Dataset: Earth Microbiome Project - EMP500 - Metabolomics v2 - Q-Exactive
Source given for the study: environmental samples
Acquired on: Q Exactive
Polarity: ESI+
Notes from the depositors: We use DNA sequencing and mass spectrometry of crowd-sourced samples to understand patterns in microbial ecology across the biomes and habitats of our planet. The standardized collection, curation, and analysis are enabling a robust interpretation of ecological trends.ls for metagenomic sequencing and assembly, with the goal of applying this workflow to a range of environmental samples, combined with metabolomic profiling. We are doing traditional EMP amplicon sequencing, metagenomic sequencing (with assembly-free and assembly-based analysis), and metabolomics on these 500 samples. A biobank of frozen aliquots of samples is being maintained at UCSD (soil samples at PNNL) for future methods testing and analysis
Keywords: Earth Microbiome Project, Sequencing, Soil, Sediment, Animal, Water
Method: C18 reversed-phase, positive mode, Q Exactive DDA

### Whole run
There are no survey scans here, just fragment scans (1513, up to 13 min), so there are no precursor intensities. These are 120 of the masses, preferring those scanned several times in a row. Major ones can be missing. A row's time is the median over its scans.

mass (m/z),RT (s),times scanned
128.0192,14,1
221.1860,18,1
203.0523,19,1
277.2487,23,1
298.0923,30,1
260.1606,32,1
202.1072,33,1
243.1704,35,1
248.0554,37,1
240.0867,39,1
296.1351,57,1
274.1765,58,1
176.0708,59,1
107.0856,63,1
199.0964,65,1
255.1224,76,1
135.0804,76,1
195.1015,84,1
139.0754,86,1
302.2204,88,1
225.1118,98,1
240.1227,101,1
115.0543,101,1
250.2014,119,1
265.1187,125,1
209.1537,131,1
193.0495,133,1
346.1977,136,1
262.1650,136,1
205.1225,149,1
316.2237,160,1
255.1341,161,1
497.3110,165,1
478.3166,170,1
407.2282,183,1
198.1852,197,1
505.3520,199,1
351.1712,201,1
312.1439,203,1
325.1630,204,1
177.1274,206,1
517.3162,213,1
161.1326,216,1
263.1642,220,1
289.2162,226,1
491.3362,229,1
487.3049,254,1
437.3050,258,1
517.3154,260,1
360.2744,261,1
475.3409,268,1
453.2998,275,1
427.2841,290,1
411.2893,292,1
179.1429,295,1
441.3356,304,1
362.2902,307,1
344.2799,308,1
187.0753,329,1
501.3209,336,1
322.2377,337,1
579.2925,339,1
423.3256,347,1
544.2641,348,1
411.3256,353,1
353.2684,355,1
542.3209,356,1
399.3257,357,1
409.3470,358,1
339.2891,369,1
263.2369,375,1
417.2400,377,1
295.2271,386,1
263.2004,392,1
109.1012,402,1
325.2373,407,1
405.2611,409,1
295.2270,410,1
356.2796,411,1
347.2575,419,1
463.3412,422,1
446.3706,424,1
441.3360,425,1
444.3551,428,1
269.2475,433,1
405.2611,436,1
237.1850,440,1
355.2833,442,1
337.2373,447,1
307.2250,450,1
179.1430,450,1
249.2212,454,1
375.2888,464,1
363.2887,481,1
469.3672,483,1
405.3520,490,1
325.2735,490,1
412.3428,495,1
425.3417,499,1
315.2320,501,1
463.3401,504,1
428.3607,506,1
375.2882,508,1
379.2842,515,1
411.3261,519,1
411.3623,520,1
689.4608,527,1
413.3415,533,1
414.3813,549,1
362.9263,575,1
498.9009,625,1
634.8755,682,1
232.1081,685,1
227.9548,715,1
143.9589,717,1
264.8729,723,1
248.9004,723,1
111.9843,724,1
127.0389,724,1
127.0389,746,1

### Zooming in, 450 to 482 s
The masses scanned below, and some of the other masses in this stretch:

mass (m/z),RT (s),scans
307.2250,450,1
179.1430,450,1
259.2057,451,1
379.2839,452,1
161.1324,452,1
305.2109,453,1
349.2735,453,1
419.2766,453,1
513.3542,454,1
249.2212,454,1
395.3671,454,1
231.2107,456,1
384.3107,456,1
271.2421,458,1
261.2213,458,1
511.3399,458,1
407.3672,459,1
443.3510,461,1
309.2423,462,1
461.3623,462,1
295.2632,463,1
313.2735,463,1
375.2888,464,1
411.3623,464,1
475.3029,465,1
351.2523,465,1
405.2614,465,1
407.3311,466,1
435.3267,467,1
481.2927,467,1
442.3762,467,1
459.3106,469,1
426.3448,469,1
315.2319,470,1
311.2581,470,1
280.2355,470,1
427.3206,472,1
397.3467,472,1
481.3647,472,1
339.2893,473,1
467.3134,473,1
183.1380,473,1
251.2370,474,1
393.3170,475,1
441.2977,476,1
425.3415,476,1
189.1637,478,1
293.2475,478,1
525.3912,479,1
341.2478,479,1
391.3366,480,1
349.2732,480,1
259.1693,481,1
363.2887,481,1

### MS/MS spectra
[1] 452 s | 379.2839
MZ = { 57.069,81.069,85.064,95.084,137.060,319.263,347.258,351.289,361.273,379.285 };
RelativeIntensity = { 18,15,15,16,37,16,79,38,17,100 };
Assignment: Composition C23H39O4+; not identified further.
Peak assignments: 379.285 C23H39O4+ precursor | 361.273 C23H37O3+ (loss of H2O) | 351.289 C22H39O3+ (loss of CO) | 347.258 C22H35O3+ (loss of CH4O) | 319.263 C21H35O2+ (loss of C2H4O2) | 137.060 C8H9O2+ | 81.069 C6H9+ | 57.069 C4H9+

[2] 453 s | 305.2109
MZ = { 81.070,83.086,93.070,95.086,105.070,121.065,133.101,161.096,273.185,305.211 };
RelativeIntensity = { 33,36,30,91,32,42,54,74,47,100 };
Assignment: Composition C19H29O3+; not identified further.
Peak assignments: 305.211 C19H29O3+ precursor | 273.185 C18H25O2+ (loss of CH4O) | 161.096 C11H13O+ | 121.065 C8H9O+ | 105.070 C8H9+ | 95.086 C7H11+ | 93.070 C7H9+ | 83.086 C6H11+ | 81.070 C6H9+
Structure candidates for C19H28O3 [M+H]+, most likely first: CCC=CC=C1C(=O)C=CC1CCCCCCCC(=O)OC (0.19) | not listed (0.81)

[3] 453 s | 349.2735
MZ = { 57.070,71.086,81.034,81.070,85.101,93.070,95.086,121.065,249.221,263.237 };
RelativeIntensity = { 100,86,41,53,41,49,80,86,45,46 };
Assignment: Composition C22H37O3+; not identified further.
Peak assignments: 263.237 C18H31O+ (loss of C4H6O2) | 249.221 C17H29O+ | 121.065 C8H9O+ | 95.086 C7H11+ | 93.070 C7H9+ | 85.101 C6H13+ | 81.070 C6H9+ | 81.034 C5H5O+ | 71.086 C5H11+ | 57.070 C4H9+

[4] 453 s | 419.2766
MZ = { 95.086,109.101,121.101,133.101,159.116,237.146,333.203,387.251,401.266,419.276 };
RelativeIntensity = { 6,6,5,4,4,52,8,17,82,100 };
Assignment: C23H40NaO5+; most likely C23H40O5 as [M+Na]+. No structure assigned.
Peak assignments: 419.276 C23H40NaO5+ precursor | 401.266 C23H38NaO4+ (loss of H2O) | 387.251 C22H36NaO4+ (loss of CH4O) | 333.203 C18H30NaO4+ (loss of C5H10O) | 237.146 C12H22NaO3+ | 109.101 C8H13+ | 95.086 C7H11+
Structure candidates for C23H40O5 [M+Na]+, most likely first: CCCCC(O)C(C)(C)C=CC1C(O)CC(=O)C1CCCCCCC(=O)OC (0.06) | CCC=C(C)CC(C)C(=O)C(C)C1(O)OC(C(C)C(=O)CC)C(C)C(O)C1C (0.03) | CCCCC(C)(O)CC=CC1CCC(=O)C1CCCCCCC(=O)C(O)OC (0.03) | not listed (0.88)

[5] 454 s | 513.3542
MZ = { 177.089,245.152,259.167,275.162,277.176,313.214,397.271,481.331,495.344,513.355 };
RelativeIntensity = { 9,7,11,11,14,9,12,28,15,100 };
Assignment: Losses from the precursor: H2O to 495.344.

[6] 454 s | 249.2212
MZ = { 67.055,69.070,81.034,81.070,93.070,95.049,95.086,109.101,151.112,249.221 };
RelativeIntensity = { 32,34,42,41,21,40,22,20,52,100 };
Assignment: Composition C17H29O+; not identified further.
Peak assignments: 249.221 C17H29O+ precursor | 151.112 C10H15O+ (loss of C7H14) | 109.101 C8H13+ | 95.086 C7H11+ | 95.049 C6H7O+ | 93.070 C7H9+ | 81.070 C6H9+ | 81.034 C5H5O+ | 69.070 C5H9+ | 67.055 C5H7+

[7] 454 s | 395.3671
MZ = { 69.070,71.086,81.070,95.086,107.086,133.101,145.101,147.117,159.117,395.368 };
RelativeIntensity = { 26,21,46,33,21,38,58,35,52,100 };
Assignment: Composition C29H47+; not identified further. Likely class: Steroids and steroid derivatives.
Peak assignments: 395.368 C29H47+ precursor | 107.086 C8H11+ | 95.086 C7H11+ | 81.070 C6H9+ | 71.086 C5H11+ | 69.070 C5H9+

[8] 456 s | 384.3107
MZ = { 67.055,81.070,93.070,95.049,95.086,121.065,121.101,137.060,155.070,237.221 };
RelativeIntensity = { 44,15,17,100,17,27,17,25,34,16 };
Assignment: Ion formula probably C22H42NO4+.
Peak assignments: 237.221 C16H29O+ | 155.070 C8H11O3+ | 137.060 C8H9O2+ | 121.065 C8H9O+ | 95.086 C7H11+ | 95.049 C6H7O+ | 93.070 C7H9+ | 81.070 C6H9+ | 67.055 C5H7+

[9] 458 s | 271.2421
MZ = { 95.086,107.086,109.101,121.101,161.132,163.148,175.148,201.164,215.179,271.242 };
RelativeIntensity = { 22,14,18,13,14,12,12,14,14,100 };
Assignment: Composition C20H31+; not identified further.
Peak assignments: 271.242 C20H31+ precursor | 215.179 C16H23+ (loss of C4H8) | 201.164 C15H21+ (loss of C5H10) | 175.148 C13H19+ (loss of C7H12) | 163.148 C12H19+ | 109.101 C8H13+ | 107.086 C8H11+ | 95.086 C7H11+

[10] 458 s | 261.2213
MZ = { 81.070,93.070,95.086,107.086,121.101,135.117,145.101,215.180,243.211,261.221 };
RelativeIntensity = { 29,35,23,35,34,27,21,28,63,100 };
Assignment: Tentatively the lipid FA 18:3 (C18H30O2, [M+H-H2O]+).
Peak assignments: 261.221 C18H29O+ precursor | 243.211 C18H27+ (loss of H2O) | 215.180 C16H23+ (loss of C2H6O) | 107.086 C8H11+ | 95.086 C7H11+ | 93.070 C7H9+ | 81.070 C6H9+

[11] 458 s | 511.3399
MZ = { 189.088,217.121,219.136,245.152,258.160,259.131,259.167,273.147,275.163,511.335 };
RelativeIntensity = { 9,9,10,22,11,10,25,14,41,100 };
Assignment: Unknown.

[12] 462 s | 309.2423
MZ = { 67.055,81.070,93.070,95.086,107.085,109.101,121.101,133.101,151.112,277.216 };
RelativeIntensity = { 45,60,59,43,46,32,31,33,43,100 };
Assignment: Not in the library, but it fragments like FA 18:3;O offset by +14.0157 = +CH2. So [M+H]+ of C19H32O3. Most simply one more CH2 (methylated form or homolog), position undetermined.
Peak assignments: 277.216 C18H29O2+ (loss of CH4O) | 151.112 C10H15O+ | 109.101 C8H13+ | 107.085 C8H11+ | 95.086 C7H11+ | 93.070 C7H9+ | 81.070 C6H9+ | 67.055 C5H7+

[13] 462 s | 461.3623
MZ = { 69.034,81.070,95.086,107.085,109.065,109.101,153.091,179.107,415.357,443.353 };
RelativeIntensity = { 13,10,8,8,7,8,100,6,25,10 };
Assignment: Composition C29H49O4+; not identified further.
Peak assignments: 443.353 C29H47O3+ (loss of H2O) | 415.357 C28H47O2+ (loss of CH2O2) | 179.107 C11H15O2+ | 153.091 C9H13O2+ | 109.101 C8H13+ | 109.065 C7H9O+ | 107.085 C8H11+ | 95.086 C7H11+ | 81.070 C6H9+ | 69.034 C4H5O+

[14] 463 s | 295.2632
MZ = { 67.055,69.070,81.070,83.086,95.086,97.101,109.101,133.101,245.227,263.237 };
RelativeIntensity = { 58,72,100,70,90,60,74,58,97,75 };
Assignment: Tentatively the lipid FA 18:1;O methyl ester (C19H36O3, [M+H-H2O]+).
Peak assignments: 263.237 C18H31O+ (loss of CH4O) | 245.227 C18H29+ | 109.101 C8H13+ | 97.101 C7H13+ | 95.086 C7H11+ | 83.086 C6H11+ | 81.070 C6H9+ | 69.070 C5H9+ | 67.055 C5H7+

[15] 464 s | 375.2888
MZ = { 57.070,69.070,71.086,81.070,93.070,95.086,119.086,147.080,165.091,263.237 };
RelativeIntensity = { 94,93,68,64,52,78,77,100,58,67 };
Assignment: Ion formula probably C24H39O3+.
Peak assignments: 263.237 C18H31O+ | 165.091 C10H13O2+ | 147.080 C10H11O+ | 119.086 C9H11+ | 95.086 C7H11+ | 93.070 C7H9+ | 81.070 C6H9+ | 71.086 C5H11+ | 69.070 C5H9+ | 57.070 C4H9+

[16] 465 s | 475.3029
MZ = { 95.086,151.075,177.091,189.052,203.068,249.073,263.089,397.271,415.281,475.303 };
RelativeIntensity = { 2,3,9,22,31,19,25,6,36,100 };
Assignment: Losses from the precursor: C2H4O2 to 415.281. By mass alone: 95.086 C7H11+. Candidate ion formulas, none certain: C26H44NaO6+, score 0.14.

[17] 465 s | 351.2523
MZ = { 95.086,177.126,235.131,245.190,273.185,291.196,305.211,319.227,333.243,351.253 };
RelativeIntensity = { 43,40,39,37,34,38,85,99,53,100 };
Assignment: Composition C21H35O4+; not identified further.
Peak assignments: 351.253 C21H35O4+ precursor | 333.243 C21H33O3+ (loss of H2O) | 319.227 C20H31O3+ (loss of CH4O) | 305.211 C19H29O3+ (loss of C2H6O) | 291.196 C18H27O3+ (loss of C3H8O) | 273.185 C18H25O2+ | 245.190 C17H25O+ | 95.086 C7H11+

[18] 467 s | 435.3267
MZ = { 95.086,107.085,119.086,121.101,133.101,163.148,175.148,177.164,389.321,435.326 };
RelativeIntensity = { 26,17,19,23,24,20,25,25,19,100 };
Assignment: Composition C30H43O2+; not identified further.
Peak assignments: 435.326 C30H43O2+ precursor | 389.321 C29H41+ (loss of CH2O2) | 177.164 C13H21+ | 175.148 C13H19+ | 163.148 C12H19+ | 119.086 C9H11+ | 107.085 C8H11+ | 95.086 C7H11+

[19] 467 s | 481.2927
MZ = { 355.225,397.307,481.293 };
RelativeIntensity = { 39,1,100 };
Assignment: C28H42NaO5+; most likely C28H42O5 as [M+Na]+. No structure assigned. This scan alone may not settle the call.
Peak assignments: 481.293 C28H42NaO5+ precursor | 355.225 C21H32NaO3+
Structure candidates for C28H42O5 [M+Na]+, most likely first: Chaxine B, CC(C)C(C)C=CC(C)C1CCC2C(=CC(=O)OC3(C)CCC(O)CC3=O)C(=O)CCC21C (0.29) | CC(C)C(C)C=CC(C)C1CCC2C(=CC(=O)OC3CCC(C)(O)C(=O)C3)C(=O)CCC21C (0.04) | not listed (0.67)

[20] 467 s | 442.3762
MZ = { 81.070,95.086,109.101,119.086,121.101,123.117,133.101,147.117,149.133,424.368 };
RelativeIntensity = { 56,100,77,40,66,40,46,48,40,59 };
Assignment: Composition C30H49O2+; not identified further. Likely class: Prenol lipids. What was isolated is the M+1 isotope of that ion.

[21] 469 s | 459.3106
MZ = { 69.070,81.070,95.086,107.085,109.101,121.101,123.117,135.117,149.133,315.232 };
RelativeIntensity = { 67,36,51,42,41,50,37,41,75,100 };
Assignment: Comes out with scan 19, and together they fit one molecule, C28H42O5, as [M+Na]+ there and [M+H]+ here. The ion is then C28H43O5+.
Peak assignments: 315.232 C21H31O2+ | 149.133 C11H17+ | 109.101 C8H13+ | 107.085 C8H11+ | 95.086 C7H11+ | 81.070 C6H9+ | 69.070 C5H9+

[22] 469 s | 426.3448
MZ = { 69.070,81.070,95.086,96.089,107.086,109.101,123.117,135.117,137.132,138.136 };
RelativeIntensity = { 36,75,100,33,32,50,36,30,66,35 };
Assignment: Composition C29H45O2+; not identified further. What was isolated is the M+1 isotope of that ion.

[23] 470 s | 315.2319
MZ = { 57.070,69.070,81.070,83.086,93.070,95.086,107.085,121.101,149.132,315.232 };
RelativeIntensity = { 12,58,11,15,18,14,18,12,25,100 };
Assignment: Composition C21H31O2+; not identified further.
Peak assignments: 315.232 C21H31O2+ precursor | 149.132 C11H17+ | 107.085 C8H11+ | 95.086 C7H11+ | 93.070 C7H9+ | 83.086 C6H11+ | 81.070 C6H9+ | 69.070 C5H9+ | 57.070 C4H9+

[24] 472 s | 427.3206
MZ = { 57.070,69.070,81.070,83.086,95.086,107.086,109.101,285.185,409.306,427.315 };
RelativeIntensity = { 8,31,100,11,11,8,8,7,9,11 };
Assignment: Composition C28H43O3+; not identified further.
Peak assignments: 285.185 C19H25O2+ | 109.101 C8H13+ | 107.086 C8H11+ | 95.086 C7H11+ | 83.086 C6H11+ | 81.070 C6H9+ | 69.070 C5H9+ | 57.070 C4H9+
Structure candidates for C28H42O3 [M+H]+, most likely first: 5,8-Epidioxyergosta-6,9(11),22-trien-3-ol, CC(C)C(C)C=CC(C)C1CCC2C34C=CC5(CC(O)CCC5(C)C3=CCC12C)OO4 (0.16) | not listed (0.84)

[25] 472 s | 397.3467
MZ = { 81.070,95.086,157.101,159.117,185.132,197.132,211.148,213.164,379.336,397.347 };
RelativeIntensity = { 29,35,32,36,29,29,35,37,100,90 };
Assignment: Composition C28H45O+; not identified further.
Peak assignments: 397.347 C28H45O+ precursor | 379.336 C28H43+ (loss of H2O) | 213.164 C16H21+ | 211.148 C16H19+ | 197.132 C15H17+ | 185.132 C14H17+ | 157.101 C12H13+ | 95.086 C7H11+ | 81.070 C6H9+
Structure candidates, most likely first: CC(C)=C(C)CCC(C)C1CCC2C3=CC=C4CC(O)CCC4(C)C3CCC21C as [M+H]+ (0.17) | CC(CCC(C)C(C)(C)O)C1CCC2C3=CC=C4CC(O)CCC4(C)C3CCC21C as [M+H-H2O]+ (0.09) | not listed (0.74)

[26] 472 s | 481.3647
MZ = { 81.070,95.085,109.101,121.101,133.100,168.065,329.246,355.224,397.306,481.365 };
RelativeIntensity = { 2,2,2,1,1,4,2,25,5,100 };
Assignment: By mass alone: 168.065 C8H10NO3+, 109.101 C8H13+, 95.085 C7H11+, 81.070 C6H9+. Candidate ion formulas, none certain: C30H50NaO3+, score 0.12.

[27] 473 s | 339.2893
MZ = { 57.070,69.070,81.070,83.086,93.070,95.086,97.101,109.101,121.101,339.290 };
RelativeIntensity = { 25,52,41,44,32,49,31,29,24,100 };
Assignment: C21H39O3+; most likely C21H40O4 as [M+H-H2O]+. No structure assigned.
Peak assignments: 339.290 C21H39O3+ precursor | 109.101 C8H13+ | 97.101 C7H13+ | 95.086 C7H11+ | 93.070 C7H9+ | 83.086 C6H11+ | 81.070 C6H9+ | 69.070 C5H9+ | 57.070 C4H9+

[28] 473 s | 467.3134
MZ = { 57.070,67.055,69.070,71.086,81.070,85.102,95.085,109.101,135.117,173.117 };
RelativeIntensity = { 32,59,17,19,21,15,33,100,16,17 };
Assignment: Ion formula probably C28H44NaO4+.
Peak assignments: 173.117 C9H17O3+ | 109.101 C8H13+ | 95.085 C7H11+ | 85.102 C6H13+ | 81.070 C6H9+ | 71.086 C5H11+ | 69.070 C5H9+ | 67.055 C5H7+ | 57.070 C4H9+

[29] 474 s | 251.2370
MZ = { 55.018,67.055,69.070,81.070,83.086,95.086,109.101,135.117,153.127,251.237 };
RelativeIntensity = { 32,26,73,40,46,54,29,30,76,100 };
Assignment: Composition C17H31O+; not identified further.
Peak assignments: 251.237 C17H31O+ precursor | 153.127 C10H17O+ (loss of C7H14) | 109.101 C8H13+ | 95.086 C7H11+ | 83.086 C6H11+ | 81.070 C6H9+ | 69.070 C5H9+ | 67.055 C5H7+ | 55.018 C3H3O+

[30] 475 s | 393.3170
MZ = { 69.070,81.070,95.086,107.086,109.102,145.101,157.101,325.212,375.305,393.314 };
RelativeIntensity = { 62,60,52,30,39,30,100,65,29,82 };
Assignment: Ion formula probably C28H41O+.
Peak assignments: 393.314 C28H41O+ precursor | 375.305 C28H39+ (loss of H2O) | 157.101 C12H13+ | 109.102 C8H13+ | 107.086 C8H11+ | 95.086 C7H11+ | 81.070 C6H9+ | 69.070 C5H9+

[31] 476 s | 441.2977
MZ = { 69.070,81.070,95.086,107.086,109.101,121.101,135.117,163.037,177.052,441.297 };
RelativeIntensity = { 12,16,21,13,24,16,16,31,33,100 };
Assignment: Ion formula probably C26H42NaO4+.
Peak assignments: 441.297 C26H42NaO4+ precursor | 177.052 C8H10NaO3+ | 163.037 C7H8NaO3+ | 109.101 C8H13+ | 107.086 C8H11+ | 95.086 C7H11+ | 81.070 C6H9+ | 69.070 C5H9+
Structure candidates for C26H42O4 [M+Na]+, most likely first: Maxacalcitol, C=C1C(=CC=C2CCCC3(C)C2CCC3C(C)OCCC(C)(C)O)CC(O)CC1O (0.11) | not listed (0.89)

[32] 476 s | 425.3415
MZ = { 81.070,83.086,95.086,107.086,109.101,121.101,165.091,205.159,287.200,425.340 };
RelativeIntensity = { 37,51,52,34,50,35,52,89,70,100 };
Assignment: C29H45O2+; most likely C29H44O2 as [M+H]+. No structure assigned.
Peak assignments: 425.340 C29H45O2+ precursor | 287.200 C19H27O2+ | 205.159 C14H21O+ | 165.091 C10H13O2+ | 109.101 C8H13+ | 107.086 C8H11+ | 95.086 C7H11+ | 83.086 C6H11+ | 81.070 C6H9+
Structure candidates for C29H44O2 [M+H]+, most likely first: CC1(C)CCCC2(C)C1CCC1(C)C2C(=O)C=C2C3CC(C=O)CCC3(C)CCC21C (0.36) | CC1(C)CCC2(C)CCC3C(=CC(=O)C4C3(C)CCC3C(C)(C)C(=O)CCC34C)C2C1 (0.13) | not listed (0.51)

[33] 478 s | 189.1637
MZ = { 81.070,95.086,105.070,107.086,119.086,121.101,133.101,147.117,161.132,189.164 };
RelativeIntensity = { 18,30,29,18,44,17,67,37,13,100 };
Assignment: Composition C14H21+; not identified further.
Peak assignments: 189.164 C14H21+ precursor | 119.086 C9H11+ (loss of C5H10) | 107.086 C8H11+ (loss of C6H10) | 105.070 C8H9+ (loss of C6H12) | 95.086 C7H11+ (loss of C7H10) | 81.070 C6H9+

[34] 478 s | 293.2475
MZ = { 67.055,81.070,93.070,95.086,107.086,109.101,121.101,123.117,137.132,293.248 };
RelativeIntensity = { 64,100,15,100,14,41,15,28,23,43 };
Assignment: Tentatively the lipid FA 18:3 methyl ester (C19H32O2, [M+H]+).
Peak assignments: 293.248 C19H33O2+ precursor | 137.132 C10H17+ | 109.101 C8H13+ | 107.086 C8H11+ | 95.086 C7H11+ | 93.070 C7H9+ | 81.070 C6H9+ | 67.055 C5H7+

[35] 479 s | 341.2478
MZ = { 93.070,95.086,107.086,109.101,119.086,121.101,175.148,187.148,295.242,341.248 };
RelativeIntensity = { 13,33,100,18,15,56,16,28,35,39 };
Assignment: Composition C23H33O2+; not identified further.
Peak assignments: 341.248 C23H33O2+ precursor | 295.242 C22H31+ (loss of CH2O2) | 187.148 C14H19+ | 175.148 C13H19+ | 119.086 C9H11+ | 109.101 C8H13+ | 107.086 C8H11+ | 95.086 C7H11+ | 93.070 C7H9+

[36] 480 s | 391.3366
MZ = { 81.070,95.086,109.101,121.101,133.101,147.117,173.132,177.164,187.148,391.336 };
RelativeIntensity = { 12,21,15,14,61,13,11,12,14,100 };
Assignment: Ion formula probably C29H43+.
Peak assignments: 391.336 C29H43+ precursor | 187.148 C14H19+ | 177.164 C13H21+ | 173.132 C13H17+ | 109.101 C8H13+ | 95.086 C7H11+ | 81.070 C6H9+

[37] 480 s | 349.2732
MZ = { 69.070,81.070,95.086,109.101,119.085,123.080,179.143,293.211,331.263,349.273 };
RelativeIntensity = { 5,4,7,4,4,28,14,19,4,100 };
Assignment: Composition C22H37O3+; not identified further. This scan alone may not settle the call.
Peak assignments: 349.273 C22H37O3+ precursor | 331.263 C22H35O2+ (loss of H2O) | 293.211 C18H29O3+ (loss of C4H8) | 179.143 C12H19O+ | 123.080 C8H11O+ | 119.085 C9H11+ | 109.101 C8H13+ | 95.086 C7H11+ | 81.070 C6H9+ | 69.070 C5H9+

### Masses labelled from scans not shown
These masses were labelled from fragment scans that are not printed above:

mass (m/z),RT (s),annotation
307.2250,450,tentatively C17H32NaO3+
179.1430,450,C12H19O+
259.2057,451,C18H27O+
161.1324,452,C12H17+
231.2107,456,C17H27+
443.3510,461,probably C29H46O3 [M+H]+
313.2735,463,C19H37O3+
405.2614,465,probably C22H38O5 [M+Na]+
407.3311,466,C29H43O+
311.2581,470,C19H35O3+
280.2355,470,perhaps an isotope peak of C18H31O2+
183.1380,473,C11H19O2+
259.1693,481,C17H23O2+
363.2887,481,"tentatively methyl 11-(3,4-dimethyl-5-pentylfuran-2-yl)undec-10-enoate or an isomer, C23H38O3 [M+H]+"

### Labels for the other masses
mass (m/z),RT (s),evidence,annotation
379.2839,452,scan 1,C23H39O4+
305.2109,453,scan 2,C19H29O3+
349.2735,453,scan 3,C22H37O3+
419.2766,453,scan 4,probably C23H40O5 [M+Na]+
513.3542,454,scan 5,unlabelled
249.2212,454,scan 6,C17H29O+
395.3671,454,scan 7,C29H47+
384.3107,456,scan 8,tentatively C22H42NO4+
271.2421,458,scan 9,C20H31+
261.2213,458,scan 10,"tentatively FA 18:3, C18H30O2 [M+H-H2O]+"
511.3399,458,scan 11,unlabelled
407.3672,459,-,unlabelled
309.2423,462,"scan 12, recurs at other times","probably C19H32O3 [M+H]+ (perhaps background, or a peak's tail)"
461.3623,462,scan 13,C29H49O4+
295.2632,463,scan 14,"tentatively FA 18:1;O methyl ester, C19H36O3 [M+H-H2O]+"
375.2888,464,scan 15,tentatively C24H39O3+
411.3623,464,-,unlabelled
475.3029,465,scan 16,unlabelled
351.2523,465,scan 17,C21H35O4+
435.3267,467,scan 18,C30H43O2+
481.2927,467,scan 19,probably C28H42O5 [M+Na]+
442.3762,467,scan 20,perhaps an isotope peak of C30H49O2+
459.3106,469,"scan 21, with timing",probably [M+H]+ of the molecule that gives 481.2927 (C28H42O5)
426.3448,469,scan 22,perhaps an isotope peak of C29H45O2+
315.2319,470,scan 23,C21H31O2+
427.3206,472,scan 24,C28H43O3+
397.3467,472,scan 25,C28H45O+
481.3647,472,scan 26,unlabelled
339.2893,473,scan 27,probably C21H40O4 [M+H-H2O]+
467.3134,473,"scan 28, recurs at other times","tentatively C28H44NaO4+ (perhaps background, or a peak's tail)"
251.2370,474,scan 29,C17H31O+
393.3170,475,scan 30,tentatively C28H41O+
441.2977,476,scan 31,tentatively C26H42NaO4+
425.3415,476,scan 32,probably C29H44O2 [M+H]+
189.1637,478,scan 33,C14H21+
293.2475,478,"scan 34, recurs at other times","tentatively FA 18:3 methyl ester, C19H32O2 [M+H]+ (perhaps background, or a peak's tail)"
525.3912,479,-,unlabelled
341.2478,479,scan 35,C23H33O2+
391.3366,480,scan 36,tentatively C29H43+
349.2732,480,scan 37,probably C22H37O3+

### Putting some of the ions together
- At 467 s, 2 masses probably come from one molecule, C28H42O5: 481.2927 [M+Na]+ and 459.3106 [M+H]+.